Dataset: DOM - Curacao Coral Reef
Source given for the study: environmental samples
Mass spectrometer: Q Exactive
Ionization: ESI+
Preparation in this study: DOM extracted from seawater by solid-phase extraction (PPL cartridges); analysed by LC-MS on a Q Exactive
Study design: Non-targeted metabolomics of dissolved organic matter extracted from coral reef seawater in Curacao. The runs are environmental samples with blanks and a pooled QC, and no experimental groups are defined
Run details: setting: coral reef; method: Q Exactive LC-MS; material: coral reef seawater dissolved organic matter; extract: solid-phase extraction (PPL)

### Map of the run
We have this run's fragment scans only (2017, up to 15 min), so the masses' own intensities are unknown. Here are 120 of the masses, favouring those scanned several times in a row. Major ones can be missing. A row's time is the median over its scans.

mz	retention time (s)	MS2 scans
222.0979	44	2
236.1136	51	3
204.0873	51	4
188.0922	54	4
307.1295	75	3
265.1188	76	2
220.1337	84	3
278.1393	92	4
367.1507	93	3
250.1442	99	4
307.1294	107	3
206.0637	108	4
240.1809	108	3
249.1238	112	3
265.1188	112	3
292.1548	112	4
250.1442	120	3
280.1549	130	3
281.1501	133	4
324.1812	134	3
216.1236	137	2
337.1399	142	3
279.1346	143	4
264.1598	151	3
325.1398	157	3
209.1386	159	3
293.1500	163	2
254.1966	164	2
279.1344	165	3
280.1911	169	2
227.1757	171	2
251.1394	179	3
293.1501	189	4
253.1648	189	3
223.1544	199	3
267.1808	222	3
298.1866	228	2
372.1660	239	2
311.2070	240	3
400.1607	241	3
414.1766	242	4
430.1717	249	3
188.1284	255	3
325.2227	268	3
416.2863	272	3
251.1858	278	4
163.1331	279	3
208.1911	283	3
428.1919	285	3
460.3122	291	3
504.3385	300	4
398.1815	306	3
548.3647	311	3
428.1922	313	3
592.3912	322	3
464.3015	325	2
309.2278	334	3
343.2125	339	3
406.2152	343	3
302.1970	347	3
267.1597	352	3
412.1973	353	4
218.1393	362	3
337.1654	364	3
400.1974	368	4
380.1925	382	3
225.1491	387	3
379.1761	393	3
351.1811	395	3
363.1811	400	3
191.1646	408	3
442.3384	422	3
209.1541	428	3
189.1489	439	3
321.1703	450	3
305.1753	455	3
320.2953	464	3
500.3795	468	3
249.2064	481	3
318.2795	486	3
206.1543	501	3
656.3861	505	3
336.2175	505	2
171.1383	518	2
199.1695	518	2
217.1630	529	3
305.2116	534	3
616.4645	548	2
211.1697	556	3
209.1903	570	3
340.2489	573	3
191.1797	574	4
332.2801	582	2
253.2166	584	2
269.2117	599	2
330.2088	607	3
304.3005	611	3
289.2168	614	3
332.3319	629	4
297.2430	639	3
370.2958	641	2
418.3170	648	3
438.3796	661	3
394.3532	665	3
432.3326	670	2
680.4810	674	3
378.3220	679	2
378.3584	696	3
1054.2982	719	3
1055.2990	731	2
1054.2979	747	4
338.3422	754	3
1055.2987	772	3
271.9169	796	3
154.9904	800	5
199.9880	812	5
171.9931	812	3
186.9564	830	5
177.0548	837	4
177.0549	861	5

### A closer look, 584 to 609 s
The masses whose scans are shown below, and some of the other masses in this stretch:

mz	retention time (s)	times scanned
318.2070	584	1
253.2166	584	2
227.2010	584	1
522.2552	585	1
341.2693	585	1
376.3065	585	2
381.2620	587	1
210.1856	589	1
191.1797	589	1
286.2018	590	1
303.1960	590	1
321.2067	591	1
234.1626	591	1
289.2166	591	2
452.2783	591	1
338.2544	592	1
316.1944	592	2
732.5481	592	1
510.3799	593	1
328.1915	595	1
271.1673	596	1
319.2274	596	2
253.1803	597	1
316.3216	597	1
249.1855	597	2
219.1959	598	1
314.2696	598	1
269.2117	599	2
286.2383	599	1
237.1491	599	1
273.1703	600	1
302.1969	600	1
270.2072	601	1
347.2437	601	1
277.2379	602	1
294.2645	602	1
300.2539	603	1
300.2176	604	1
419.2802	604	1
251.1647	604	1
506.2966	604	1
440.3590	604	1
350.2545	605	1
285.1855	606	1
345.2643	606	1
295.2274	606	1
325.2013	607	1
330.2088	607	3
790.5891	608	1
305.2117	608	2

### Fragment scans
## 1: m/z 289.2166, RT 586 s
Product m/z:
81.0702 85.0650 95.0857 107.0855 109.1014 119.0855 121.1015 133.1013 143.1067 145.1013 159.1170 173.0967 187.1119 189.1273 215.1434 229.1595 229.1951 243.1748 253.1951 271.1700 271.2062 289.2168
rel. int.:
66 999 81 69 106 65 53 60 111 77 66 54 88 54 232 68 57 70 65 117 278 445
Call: The ion is C19H29O2+. Confidence 1.00.
Assigned peaks:
m/z 81.0702 C6H9+
m/z 85.0650 C5H9O+
m/z 95.0857 C7H11+
m/z 107.0855 C8H11+
m/z 109.1014 C8H13+
m/z 119.0855 C9H11+
m/z 121.1015 C9H13+
m/z 133.1013 C10H13+
m/z 143.1067 C8H15O2+
m/z 145.1013 C11H13+
m/z 159.1170 C12H15+
m/z 173.0967 C12H13O+
m/z 187.1119 C13H15O+
m/z 189.1273 C13H17O+
m/z 215.1434 C15H19O+ (C4H10O lost)
m/z 229.1595 C16H21O+ (C3H8O lost)
m/z 229.1951 C17H25+ (C2H4O2 lost)
m/z 243.1748 C17H23O+ (C2H6O lost)
m/z 253.1951 C19H25+ (2 H2O lost)
m/z 271.2062 C19H27O+ (H2O lost)
m/z 289.2168 C19H29O2+ precursor

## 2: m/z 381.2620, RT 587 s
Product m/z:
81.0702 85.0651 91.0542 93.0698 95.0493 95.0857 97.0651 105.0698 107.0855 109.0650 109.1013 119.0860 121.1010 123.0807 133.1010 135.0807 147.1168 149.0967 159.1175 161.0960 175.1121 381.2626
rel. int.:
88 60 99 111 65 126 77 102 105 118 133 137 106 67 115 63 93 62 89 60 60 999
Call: Ion C20H38NaO5+, likely [M+Na]+ of C20H38O5; structure open. This ion alone may not settle the call. Confidence 0.77.
Assigned peaks:
m/z 81.0702 C6H9+
m/z 85.0651 C5H9O+
m/z 91.0542 C7H7+
m/z 93.0698 C7H9+
m/z 95.0493 C6H7O+
m/z 95.0857 C7H11+
m/z 97.0651 C6H9O+
m/z 105.0698 C8H9+
m/z 107.0855 C8H11+
m/z 109.0650 C7H9O+
m/z 109.1013 C8H13+
m/z 119.0860 C9H11+
m/z 121.1010 C9H13+
m/z 123.0807 C8H11O+
m/z 133.1010 C10H13+
m/z 135.0807 C9H11O+
m/z 147.1168 C11H15+
m/z 149.0967 C10H13O+
m/z 159.1175 C12H15+
m/z 161.0960 C11H13O+
m/z 175.1121 C12H15O+
m/z 381.2626 C20H38NaO5+ precursor

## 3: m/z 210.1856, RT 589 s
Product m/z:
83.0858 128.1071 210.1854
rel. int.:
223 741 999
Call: Ion C13H24NO+, likely [M+H]+ of C13H23NO; structure open. Confidence 0.97.
Ranked candidates for C13H23NO [M+H]+:
N,N-dicyclohexylformamide, O=CN(C1CCCCC1)C1CCCCC1: 0.40
N-cyclohexylcyclohexanecarboxamide, O=C(NC1CCCCC1)C1CCCCC1: 0.07
not listed: 0.53
Assigned peaks:
m/z 83.0858 C6H11+
m/z 128.1071 C7H14NO+ (C6H10 lost)
m/z 210.1854 C13H24NO+ precursor

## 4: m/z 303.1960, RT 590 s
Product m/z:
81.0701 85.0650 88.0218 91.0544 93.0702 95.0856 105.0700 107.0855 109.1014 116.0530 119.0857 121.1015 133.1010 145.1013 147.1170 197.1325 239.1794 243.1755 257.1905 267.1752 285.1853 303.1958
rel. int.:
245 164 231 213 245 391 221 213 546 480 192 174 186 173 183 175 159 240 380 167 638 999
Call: The ion is C19H27O3+. Confidence 1.00.
Assigned peaks:
m/z 81.0701 C6H9+
m/z 85.0650 C5H9O+
m/z 91.0544 C7H7+
m/z 93.0702 C7H9+
m/z 95.0856 C7H11+
m/z 105.0700 C8H9+
m/z 107.0855 C8H11+
m/z 109.1014 C8H13+
m/z 119.0857 C9H11+
m/z 121.1015 C9H13+
m/z 133.1010 C10H13+
m/z 145.1013 C11H13+
m/z 147.1170 C11H15+
m/z 197.1325 C15H17+
m/z 239.1794 C18H23+ (CH2O2 + H2O lost)
m/z 243.1755 C17H23O+ (C2H4O2 lost)
m/z 257.1905 C18H25O+ (CH2O2 lost)
m/z 267.1752 C19H23O+ (2 H2O lost)
m/z 285.1853 C19H25O2+ (H2O lost)
m/z 303.1958 C19H27O3+ precursor

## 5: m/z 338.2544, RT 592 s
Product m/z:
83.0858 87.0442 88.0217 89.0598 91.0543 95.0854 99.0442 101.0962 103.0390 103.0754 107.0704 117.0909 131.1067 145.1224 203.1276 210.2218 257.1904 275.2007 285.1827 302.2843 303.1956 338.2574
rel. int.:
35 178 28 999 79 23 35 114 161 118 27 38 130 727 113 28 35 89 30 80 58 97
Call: Ion C16H36NO6+, likely [M+NH4]+ of C16H32O6; structure open. Confidence 0.98.
Ranked candidates for C16H32O6 [M+NH4]+:
2-(2-butoxyethoxy)ethyl 2-(2-butoxyethoxy)acetate, CCCCOCCOCCOC(=O)COCCOCCCC: 0.46
not listed: 0.54
Assigned peaks:
m/z 87.0442 C4H7O2+
m/z 89.0598 C4H9O2+
m/z 91.0543 C7H7+
m/z 101.0962 C6H13O+
m/z 103.0390 C4H7O3+
m/z 103.0754 C5H11O2+
m/z 131.1067 C7H15O2+
m/z 145.1224 C8H17O2+
m/z 338.2574 C16H36NO6+ precursor

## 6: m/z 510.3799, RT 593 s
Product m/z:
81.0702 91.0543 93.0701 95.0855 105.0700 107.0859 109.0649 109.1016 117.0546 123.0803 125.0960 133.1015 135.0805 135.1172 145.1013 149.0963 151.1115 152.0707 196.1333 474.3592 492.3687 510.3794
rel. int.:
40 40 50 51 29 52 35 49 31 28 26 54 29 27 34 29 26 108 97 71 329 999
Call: The ion is C29H52NO6+. Confidence 0.95.
Assigned peaks:
m/z 81.0702 C6H9+
m/z 91.0543 C7H7+
m/z 93.0701 C7H9+
m/z 95.0855 C7H11+
m/z 105.0700 C8H9+
m/z 107.0859 C8H11+
m/z 109.0649 C7H9O+
m/z 109.1016 C8H13+
m/z 117.0546 C5H9O3+
m/z 123.0803 C8H11O+
m/z 125.0960 C8H13O+
m/z 133.1015 C10H13+
m/z 135.0805 C9H11O+
m/z 135.1172 C10H15+
m/z 145.1013 C11H13+
m/z 149.0963 C10H13O+
m/z 151.1115 C10H15O+
m/z 152.0707 C8H10NO2+
m/z 196.1333 C11H18NO2+
m/z 474.3592 C29H48NO4+ (2 H2O lost)
m/z 492.3687 C29H50NO5+ (H2O lost)
m/z 510.3794 C29H52NO6+ precursor

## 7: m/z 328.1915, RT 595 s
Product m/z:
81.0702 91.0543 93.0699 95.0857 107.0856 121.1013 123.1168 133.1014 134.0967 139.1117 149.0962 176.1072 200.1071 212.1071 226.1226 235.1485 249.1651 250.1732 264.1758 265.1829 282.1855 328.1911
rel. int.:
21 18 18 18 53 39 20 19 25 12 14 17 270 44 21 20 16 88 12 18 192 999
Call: The ion is C20H26NO3+. Confidence 0.99.
Assigned peaks:
m/z 81.0702 C6H9+
m/z 91.0543 C7H7+
m/z 93.0699 C7H9+
m/z 95.0857 C7H11+
m/z 107.0856 C8H11+
m/z 121.1013 C9H13+
m/z 123.1168 C9H15+
m/z 133.1014 C10H13+
m/z 134.0967 C9H12N+
m/z 139.1117 C9H15O+
m/z 149.0962 C10H13O+
m/z 176.1072 C11H14NO+
m/z 200.1071 C13H14NO+
m/z 212.1071 C14H14NO+
m/z 226.1226 C15H16NO+
m/z 235.1485 C18H19+ (C2H7NO3 lost)
m/z 264.1758 C19H22N+ (CH2O2 + H2O lost)
m/z 282.1855 C19H24NO+ (CH2O2 lost)
m/z 328.1911 C20H26NO3+ precursor

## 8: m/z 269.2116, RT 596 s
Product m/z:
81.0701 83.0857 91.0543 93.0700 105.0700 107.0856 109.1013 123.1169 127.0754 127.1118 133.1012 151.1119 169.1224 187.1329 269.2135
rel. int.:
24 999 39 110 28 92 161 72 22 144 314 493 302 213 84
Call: The ion is C16H29O3+. Confidence 0.99.
Assigned peaks:
m/z 83.0857 C6H11+
m/z 93.0700 C7H9+
m/z 107.0856 C8H11+
m/z 109.1013 C8H13+
m/z 123.1169 C9H15+
m/z 127.1118 C8H15O+
m/z 133.1012 C10H13+
m/z 151.1119 C10H15O+
m/z 169.1224 C10H17O2+
m/z 187.1329 C10H19O3+ (C6H10 lost)
m/z 269.2135 C16H29O3+ precursor

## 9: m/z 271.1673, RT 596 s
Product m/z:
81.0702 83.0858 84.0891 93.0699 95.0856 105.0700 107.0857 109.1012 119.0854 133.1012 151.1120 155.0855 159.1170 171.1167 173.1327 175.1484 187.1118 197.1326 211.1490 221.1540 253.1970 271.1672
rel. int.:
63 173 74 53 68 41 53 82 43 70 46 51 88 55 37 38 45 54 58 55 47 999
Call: The ion is C16H24NaO2+. This ion alone may not settle the call. Confidence 0.93.
Assigned peaks:
m/z 81.0702 C6H9+
m/z 83.0858 C6H11+
m/z 93.0699 C7H9+
m/z 95.0856 C7H11+
m/z 105.0700 C8H9+
m/z 107.0857 C8H11+
m/z 109.1012 C8H13+
m/z 119.0854 C9H11+
m/z 133.1012 C10H13+
m/z 151.1120 C10H15O+
m/z 159.1170 C12H15+
m/z 171.1167 C13H15+
m/z 173.1327 C13H17+ (C3H7NaO2 lost)
m/z 175.1484 C13H19+ (C3H5NaO2 lost)
m/z 187.1118 C13H15O+
m/z 197.1326 C15H17+
m/z 211.1490 C16H19+
m/z 221.1540 C14H21O2+ (C2H3Na lost)
m/z 271.1672 C16H24NaO2+ precursor

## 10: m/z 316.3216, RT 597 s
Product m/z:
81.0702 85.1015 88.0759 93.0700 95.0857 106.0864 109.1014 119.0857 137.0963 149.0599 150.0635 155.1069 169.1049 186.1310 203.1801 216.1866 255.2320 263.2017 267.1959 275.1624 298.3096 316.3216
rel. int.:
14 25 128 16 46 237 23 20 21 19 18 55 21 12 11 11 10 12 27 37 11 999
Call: The ion is C19H42NO2+. Confidence 1.00.
Assigned peaks:
m/z 81.0702 C6H9+
m/z 85.1015 C6H13+
m/z 93.0700 C7H9+
m/z 95.0857 C7H11+
m/z 109.1014 C8H13+
m/z 316.3216 C19H42NO2+ precursor

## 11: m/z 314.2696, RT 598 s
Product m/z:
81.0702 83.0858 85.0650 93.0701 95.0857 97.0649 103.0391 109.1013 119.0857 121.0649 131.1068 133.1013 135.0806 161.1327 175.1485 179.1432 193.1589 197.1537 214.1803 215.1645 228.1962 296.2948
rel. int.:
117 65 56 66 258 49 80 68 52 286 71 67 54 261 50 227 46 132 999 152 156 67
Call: The ion is C18H36NO3+. Confidence 0.91.
Assigned peaks:
m/z 81.0702 C6H9+
m/z 83.0858 C6H11+
m/z 85.0650 C5H9O+
m/z 93.0701 C7H9+
m/z 95.0857 C7H11+
m/z 97.0649 C6H9O+
m/z 103.0391 C4H7O3+
m/z 109.1013 C8H13+
m/z 119.0857 C9H11+
m/z 121.0649 C8H9O+
m/z 131.1068 C7H15O2+
m/z 133.1013 C10H13+
m/z 135.0806 C9H11O+
m/z 161.1327 C12H17+
m/z 197.1537 C12H21O2+
m/z 214.1803 C12H24NO2+
m/z 215.1645 C12H23O3+ (C6H13N lost)
m/z 228.1962 C13H26NO2+ (C5H10O lost)

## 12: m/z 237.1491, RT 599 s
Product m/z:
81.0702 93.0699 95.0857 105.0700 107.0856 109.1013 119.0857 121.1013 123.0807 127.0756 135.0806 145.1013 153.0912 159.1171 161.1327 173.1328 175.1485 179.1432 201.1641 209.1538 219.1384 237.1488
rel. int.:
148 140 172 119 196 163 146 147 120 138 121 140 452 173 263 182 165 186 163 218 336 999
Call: Level 3: related to the [M+H]+ ion of 6-Oxocativic acid, CC1=CC(=O)C2C(C)(C)CCCC2(C)C1CCC(C)CC(=O)O, with -C6H12 (-84.0939 Da). (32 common, 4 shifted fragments) So [M+H]+ of C14H20O3. The scaffold is a hypothesis.
Assigned peaks:
m/z 81.0702 C6H9+
m/z 93.0699 C7H9+
m/z 95.0857 C7H11+
m/z 105.0700 C8H9+
m/z 107.0856 C8H11+
m/z 109.1013 C8H13+
m/z 119.0857 C9H11+
m/z 121.1013 C9H13+
m/z 123.0807 C8H11O+
m/z 135.0806 C9H11O+
m/z 145.1013 C11H13+ (C3H8O3 lost)
m/z 159.1171 C12H15+ (C2H6O3 lost)
m/z 161.1327 C12H17+ (C2H4O3 lost)
m/z 173.1328 C13H17+ (CH2O2 + H2O lost)
m/z 175.1485 C13H19+ (CH2O3 lost)
m/z 179.1432 C12H19O+ (C2H2O2 lost)
m/z 219.1384 C14H19O2+ (H2O lost)
m/z 237.1488 C14H21O3+ precursor

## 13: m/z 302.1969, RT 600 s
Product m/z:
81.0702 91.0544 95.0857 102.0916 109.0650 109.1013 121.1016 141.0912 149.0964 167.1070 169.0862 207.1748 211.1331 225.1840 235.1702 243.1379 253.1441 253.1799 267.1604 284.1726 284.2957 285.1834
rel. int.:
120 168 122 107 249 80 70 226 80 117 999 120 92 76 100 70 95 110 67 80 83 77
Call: Ion C15H28NO5+, likely [M+NH4]+ of C15H24O5; structure open. Confidence 0.97.
Assigned peaks:
m/z 81.0702 C6H9+
m/z 91.0544 C7H7+
m/z 95.0857 C7H11+
m/z 109.0650 C7H9O+
m/z 109.1013 C8H13+
m/z 121.1016 C9H13+
m/z 141.0912 C8H13O2+
m/z 149.0964 C10H13O+
m/z 167.1070 C10H15O2+
m/z 169.0862 C9H13O3+
m/z 207.1748 C14H23O+ (CH5NO4 lost)
m/z 211.1331 C12H19O3+ (C3H9NO2 lost)
m/z 253.1441 C14H21O4+

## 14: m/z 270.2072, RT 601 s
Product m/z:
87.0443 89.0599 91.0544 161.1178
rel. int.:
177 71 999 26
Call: The ion is C15H28NO3+. Confidence 0.99.
Assigned peaks:
m/z 87.0443 C4H7O2+
m/z 91.0544 C7H7+

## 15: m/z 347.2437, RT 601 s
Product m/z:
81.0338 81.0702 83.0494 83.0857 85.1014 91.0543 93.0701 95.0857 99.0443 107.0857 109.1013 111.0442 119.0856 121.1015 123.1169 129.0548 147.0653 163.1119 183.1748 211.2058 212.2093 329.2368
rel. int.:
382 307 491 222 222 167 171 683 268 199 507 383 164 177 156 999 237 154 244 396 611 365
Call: By mass alone: 147.0653 C6H11O4+, 129.0548 C6H9O3+, 123.1169 C9H15+, 121.1015 C9H13+, 119.0856 C9H11+, 111.0442 C6H7O2+, 109.1013 C8H13+, 107.0857 C8H11+, 99.0443 C5H7O2+, 95.0857 C7H11+, 93.0701 C7H9+, 91.0543 C7H7+, 85.1014 C6H13+, 83.0857 C6H11+, 83.0494 C5H7O+, 81.0702 C6H9+, 81.0338 C5H5O+. Possible markers: 91.0543 (benzyl or tropylium). Formula: undetermined. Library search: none.

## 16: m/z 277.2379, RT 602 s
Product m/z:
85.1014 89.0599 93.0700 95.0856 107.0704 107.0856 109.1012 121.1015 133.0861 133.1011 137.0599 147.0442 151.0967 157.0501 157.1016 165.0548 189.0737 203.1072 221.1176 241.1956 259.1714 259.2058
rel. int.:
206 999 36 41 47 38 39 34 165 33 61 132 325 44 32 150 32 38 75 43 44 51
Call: Tentatively 2-[2-(2-nonoxyethoxy)ethoxy]ethanol, CCCCCCCCCOCCOCCOCCO (C15H32O4, [M+H]+). Confidence 0.59. Likely class: Organooxygen compounds.
Ranked candidates for C15H32O4 [M+H]+:
2-[2-(2-nonoxyethoxy)ethoxy]ethanol, CCCCCCCCCOCCOCCOCCO: 0.59
not listed: 0.41
Assigned peaks:
m/z 85.1014 C6H13+
m/z 95.0856 C7H11+
m/z 107.0704 C4H11O3+
m/z 151.0967 C6H15O4+

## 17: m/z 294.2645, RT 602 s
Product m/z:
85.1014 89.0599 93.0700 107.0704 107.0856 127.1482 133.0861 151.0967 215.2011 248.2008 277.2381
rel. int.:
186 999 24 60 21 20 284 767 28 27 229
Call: Comes out with scan 16, and together they fit one molecule, C15H32O4, as [M+H]+ there and [M+NH4]+ here. The ion is then C15H36NO4+.
Ranked candidates for C15H32O4 [M+NH4]+:
2-[2-(2-nonoxyethoxy)ethoxy]ethanol, CCCCCCCCCOCCOCCOCCO: 0.45
2-[2-[2-(7-methyloctoxy)ethoxy]ethoxy]ethanol, CC(C)CCCCCCOCCOCCOCCO: 0.04
not listed: 0.51
Assigned peaks:
m/z 85.1014 C6H13+
m/z 107.0704 C4H11O3+
m/z 151.0967 C6H15O4+
m/z 277.2381 C15H33O4+ (NH3 lost)

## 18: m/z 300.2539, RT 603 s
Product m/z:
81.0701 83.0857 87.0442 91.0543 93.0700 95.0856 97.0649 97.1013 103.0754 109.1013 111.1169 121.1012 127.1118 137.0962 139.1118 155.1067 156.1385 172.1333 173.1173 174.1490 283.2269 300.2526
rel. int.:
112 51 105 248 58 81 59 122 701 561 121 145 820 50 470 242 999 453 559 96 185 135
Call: The ion is C17H34NO3+. Confidence 0.99.
Assigned peaks:
m/z 81.0701 C6H9+
m/z 83.0857 C6H11+
m/z 87.0442 C4H7O2+
m/z 91.0543 C7H7+
m/z 93.0700 C7H9+
m/z 95.0856 C7H11+
m/z 97.0649 C6H9O+
m/z 97.1013 C7H13+
m/z 103.0754 C5H11O2+
m/z 109.1013 C8H13+
m/z 111.1169 C8H15+
m/z 121.1012 C9H13+
m/z 127.1118 C8H15O+
m/z 137.0962 C9H13O+
m/z 139.1118 C9H15O+
m/z 155.1067 C9H15O2+
m/z 156.1385 C9H18NO+
m/z 172.1333 C9H18NO2+
m/z 173.1173 C9H17O3+
m/z 174.1490 C9H20NO2+
m/z 283.2269 C17H31O3+ (NH3 lost)
m/z 300.2526 C17H34NO3+ precursor

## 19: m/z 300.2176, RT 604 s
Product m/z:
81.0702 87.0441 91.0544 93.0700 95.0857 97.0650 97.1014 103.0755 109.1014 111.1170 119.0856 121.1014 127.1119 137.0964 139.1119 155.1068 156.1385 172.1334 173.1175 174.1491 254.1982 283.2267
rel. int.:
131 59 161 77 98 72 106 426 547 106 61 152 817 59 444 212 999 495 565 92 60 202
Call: The ion is C16H30NO4+. Confidence 0.97.
Assigned peaks:
m/z 81.0702 C6H9+
m/z 87.0441 C4H7O2+
m/z 91.0544 C7H7+
m/z 93.0700 C7H9+
m/z 95.0857 C7H11+
m/z 97.0650 C6H9O+
m/z 97.1014 C7H13+
m/z 103.0755 C5H11O2+
m/z 109.1014 C8H13+
m/z 111.1170 C8H15+
m/z 119.0856 C9H11+
m/z 121.1014 C9H13+
m/z 127.1119 C8H15O+
m/z 137.0964 C9H13O+
m/z 139.1119 C9H15O+
m/z 155.1068 C9H15O2+
m/z 156.1385 C9H18NO+
m/z 172.1334 C9H18NO2+
m/z 173.1175 C9H17O3+
m/z 174.1491 C9H20NO2+

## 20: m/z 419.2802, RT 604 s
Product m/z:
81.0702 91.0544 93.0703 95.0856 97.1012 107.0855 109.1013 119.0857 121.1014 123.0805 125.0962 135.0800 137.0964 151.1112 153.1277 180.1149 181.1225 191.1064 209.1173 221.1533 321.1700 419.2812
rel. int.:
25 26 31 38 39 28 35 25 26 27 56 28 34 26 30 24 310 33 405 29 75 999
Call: The ion is C25H39O5+. Confidence 1.00. Likely class: Prenol lipids.
Assigned peaks:
m/z 81.0702 C6H9+
m/z 91.0544 C7H7+
m/z 93.0703 C7H9+
m/z 95.0856 C7H11+
m/z 97.1012 C7H13+
m/z 107.0855 C8H11+
m/z 109.1013 C8H13+
m/z 119.0857 C9H11+
m/z 121.1014 C9H13+
m/z 123.0805 C8H11O+
m/z 125.0962 C8H13O+
m/z 135.0800 C9H11O+
m/z 137.0964 C9H13O+
m/z 151.1112 C10H15O+
m/z 153.1277 C10H17O+
m/z 181.1225 C11H17O2+
m/z 191.1064 C12H15O2+
m/z 209.1173 C12H17O3+
m/z 221.1533 C14H21O2+
m/z 321.1700 C18H25O5+ (C7H14 lost)
m/z 419.2812 C25H39O5+ precursor

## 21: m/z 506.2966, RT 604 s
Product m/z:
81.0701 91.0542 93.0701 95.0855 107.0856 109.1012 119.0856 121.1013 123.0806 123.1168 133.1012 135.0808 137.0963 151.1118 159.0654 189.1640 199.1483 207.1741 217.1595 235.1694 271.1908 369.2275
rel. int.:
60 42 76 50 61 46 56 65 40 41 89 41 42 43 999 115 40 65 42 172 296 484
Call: Ion C24H44NO10+, likely [M+NH4]+ of C24H40O10; structure open. Confidence 1.00.
Assigned peaks:
m/z 81.0701 C6H9+
m/z 91.0542 C7H7+
m/z 93.0701 C7H9+
m/z 95.0855 C7H11+
m/z 107.0856 C8H11+
m/z 109.1012 C8H13+
m/z 119.0856 C9H11+
m/z 121.1013 C9H13+
m/z 123.1168 C9H15+
m/z 133.1012 C10H13+
m/z 135.0808 C9H11O+
m/z 137.0963 C9H13O+
m/z 151.1118 C10H15O+
m/z 159.0654 C7H11O4+
m/z 189.1640 C14H21+
m/z 199.1483 C15H19+
m/z 207.1741 C14H23O+
m/z 217.1595 C15H21O+
m/z 235.1694 C15H23O2+
m/z 271.1908 C15H27O4+
m/z 369.2275 C20H33O6+

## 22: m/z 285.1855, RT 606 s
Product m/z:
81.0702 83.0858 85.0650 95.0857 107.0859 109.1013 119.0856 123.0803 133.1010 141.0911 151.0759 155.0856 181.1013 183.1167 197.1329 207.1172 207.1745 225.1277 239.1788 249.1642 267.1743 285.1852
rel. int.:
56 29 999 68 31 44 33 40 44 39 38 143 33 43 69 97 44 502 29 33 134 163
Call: The ion is C19H25O2+. Confidence 1.00.
Assigned peaks:
m/z 81.0702 C6H9+
m/z 85.0650 C5H9O+
m/z 95.0857 C7H11+
m/z 109.1013 C8H13+
m/z 133.1010 C10H13+
m/z 155.0856 C12H11+
m/z 183.1167 C14H15+
m/z 197.1329 C15H17+ (C4H8O2 lost)
m/z 207.1172 C16H15+
m/z 225.1277 C16H17O+ (C3H8O lost)
m/z 267.1743 C19H23O+ (H2O lost)
m/z 285.1852 C19H25O2+ precursor

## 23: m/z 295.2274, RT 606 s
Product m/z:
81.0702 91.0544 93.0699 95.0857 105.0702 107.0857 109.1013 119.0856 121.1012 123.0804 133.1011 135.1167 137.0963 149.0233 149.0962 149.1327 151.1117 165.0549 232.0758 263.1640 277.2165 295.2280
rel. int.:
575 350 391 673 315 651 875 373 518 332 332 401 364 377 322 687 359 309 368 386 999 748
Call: The ion is C18H31O3+. Confidence 1.00.
Assigned peaks:
m/z 81.0702 C6H9+
m/z 91.0544 C7H7+
m/z 93.0699 C7H9+
m/z 95.0857 C7H11+
m/z 105.0702 C8H9+
m/z 107.0857 C8H11+
m/z 109.1013 C8H13+
m/z 119.0856 C9H11+
m/z 121.1012 C9H13+
m/z 123.0804 C8H11O+
m/z 133.1011 C10H13+
m/z 135.1167 C10H15+
m/z 137.0963 C9H13O+
m/z 149.0962 C10H13O+
m/z 149.1327 C11H17+
m/z 151.1117 C10H15O+
m/z 277.2165 C18H29O2+ (H2O lost)
m/z 295.2280 C18H31O3+ precursor

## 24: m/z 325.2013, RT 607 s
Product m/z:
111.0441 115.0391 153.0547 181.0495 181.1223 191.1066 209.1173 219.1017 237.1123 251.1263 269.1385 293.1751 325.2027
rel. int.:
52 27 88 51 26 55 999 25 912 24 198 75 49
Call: Best ion formula, uncertain: C18H29O5+. Confidence 0.84.
Assigned peaks:
m/z 111.0441 C6H7O2+
m/z 153.0547 C8H9O3+
m/z 181.0495 C9H9O4+
m/z 191.1066 C12H15O2+
m/z 209.1173 C12H17O3+
m/z 237.1123 C13H17O4+ (C5H12O lost)
m/z 269.1385 C14H21O5+ (C4H8 lost)
m/z 293.1751 C17H25O4+ (CH4O lost)
m/z 325.2027 C18H29O5+ precursor

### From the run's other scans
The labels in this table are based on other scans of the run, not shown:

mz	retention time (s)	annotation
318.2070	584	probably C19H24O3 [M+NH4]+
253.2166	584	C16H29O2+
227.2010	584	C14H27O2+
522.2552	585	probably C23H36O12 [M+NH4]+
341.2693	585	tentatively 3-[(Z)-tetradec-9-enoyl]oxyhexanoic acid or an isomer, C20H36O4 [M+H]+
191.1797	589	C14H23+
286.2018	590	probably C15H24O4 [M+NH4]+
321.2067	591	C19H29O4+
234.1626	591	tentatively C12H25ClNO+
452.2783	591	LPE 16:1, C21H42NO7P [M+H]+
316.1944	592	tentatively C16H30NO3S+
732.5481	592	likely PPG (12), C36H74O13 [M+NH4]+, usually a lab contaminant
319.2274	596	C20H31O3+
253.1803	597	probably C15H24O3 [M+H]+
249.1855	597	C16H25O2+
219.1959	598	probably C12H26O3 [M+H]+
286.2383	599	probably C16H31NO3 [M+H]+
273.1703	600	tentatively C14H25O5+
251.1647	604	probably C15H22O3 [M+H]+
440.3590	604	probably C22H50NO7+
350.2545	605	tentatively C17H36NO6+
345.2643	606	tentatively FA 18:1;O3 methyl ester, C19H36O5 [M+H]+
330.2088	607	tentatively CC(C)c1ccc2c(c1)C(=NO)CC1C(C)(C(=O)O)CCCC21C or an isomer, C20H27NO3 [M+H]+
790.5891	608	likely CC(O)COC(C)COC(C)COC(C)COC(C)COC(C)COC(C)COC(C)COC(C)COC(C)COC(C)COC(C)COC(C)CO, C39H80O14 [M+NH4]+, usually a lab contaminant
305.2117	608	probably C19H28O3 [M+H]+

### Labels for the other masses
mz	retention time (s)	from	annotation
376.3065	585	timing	probably [M+NH4]+ of the molecule that gives 381.2620 (C20H38O5)
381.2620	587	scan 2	probably C20H38O5 [M+Na]+
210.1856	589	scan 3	probably C13H23NO [M+H]+
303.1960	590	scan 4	C19H27O3+
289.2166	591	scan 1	C19H29O2+
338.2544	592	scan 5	probably C16H32O6 [M+NH4]+
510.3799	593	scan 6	C29H52NO6+
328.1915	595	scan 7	C20H26NO3+
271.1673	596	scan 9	probably C16H24NaO2+
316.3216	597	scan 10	C19H42NO2+
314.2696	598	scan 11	C18H36NO3+
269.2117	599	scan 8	C16H29O3+
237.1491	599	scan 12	probably C14H20O3 [M+H]+
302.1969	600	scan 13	probably C15H24O5 [M+NH4]+
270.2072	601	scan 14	C15H28NO3+
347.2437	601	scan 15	unknown
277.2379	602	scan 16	tentatively 2-[2-(2-nonoxyethoxy)ethoxy]ethanol, C15H32O4 [M+H]+, usually a lab contaminant
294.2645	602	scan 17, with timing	probably [M+NH4]+ of the molecule that gives 277.2379 (tentatively 2-[2-(2-nonoxyethoxy)ethoxy]ethanol), usually a lab contaminant
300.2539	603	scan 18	C17H34NO3+
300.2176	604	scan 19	C16H30NO4+
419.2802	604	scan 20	C25H39O5+
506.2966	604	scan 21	probably C24H40O10 [M+NH4]+
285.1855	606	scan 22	C19H25O2+
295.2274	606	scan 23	C18H31O3+
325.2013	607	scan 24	tentatively C18H29O5+

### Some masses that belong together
- At 587 s, 2 masses probably come from one molecule, C20H38O5: 381.2620 [M+Na]+ and 376.3065 [M+NH4]+.
- At 602 s, 2 masses probably come from one molecule, tentatively 2-[2-(2-nonoxyethoxy)ethoxy]ethanol (C15H32O4), usually a lab contaminant: 277.2379 [M+H]+ and 294.2645 [M+NH4]+.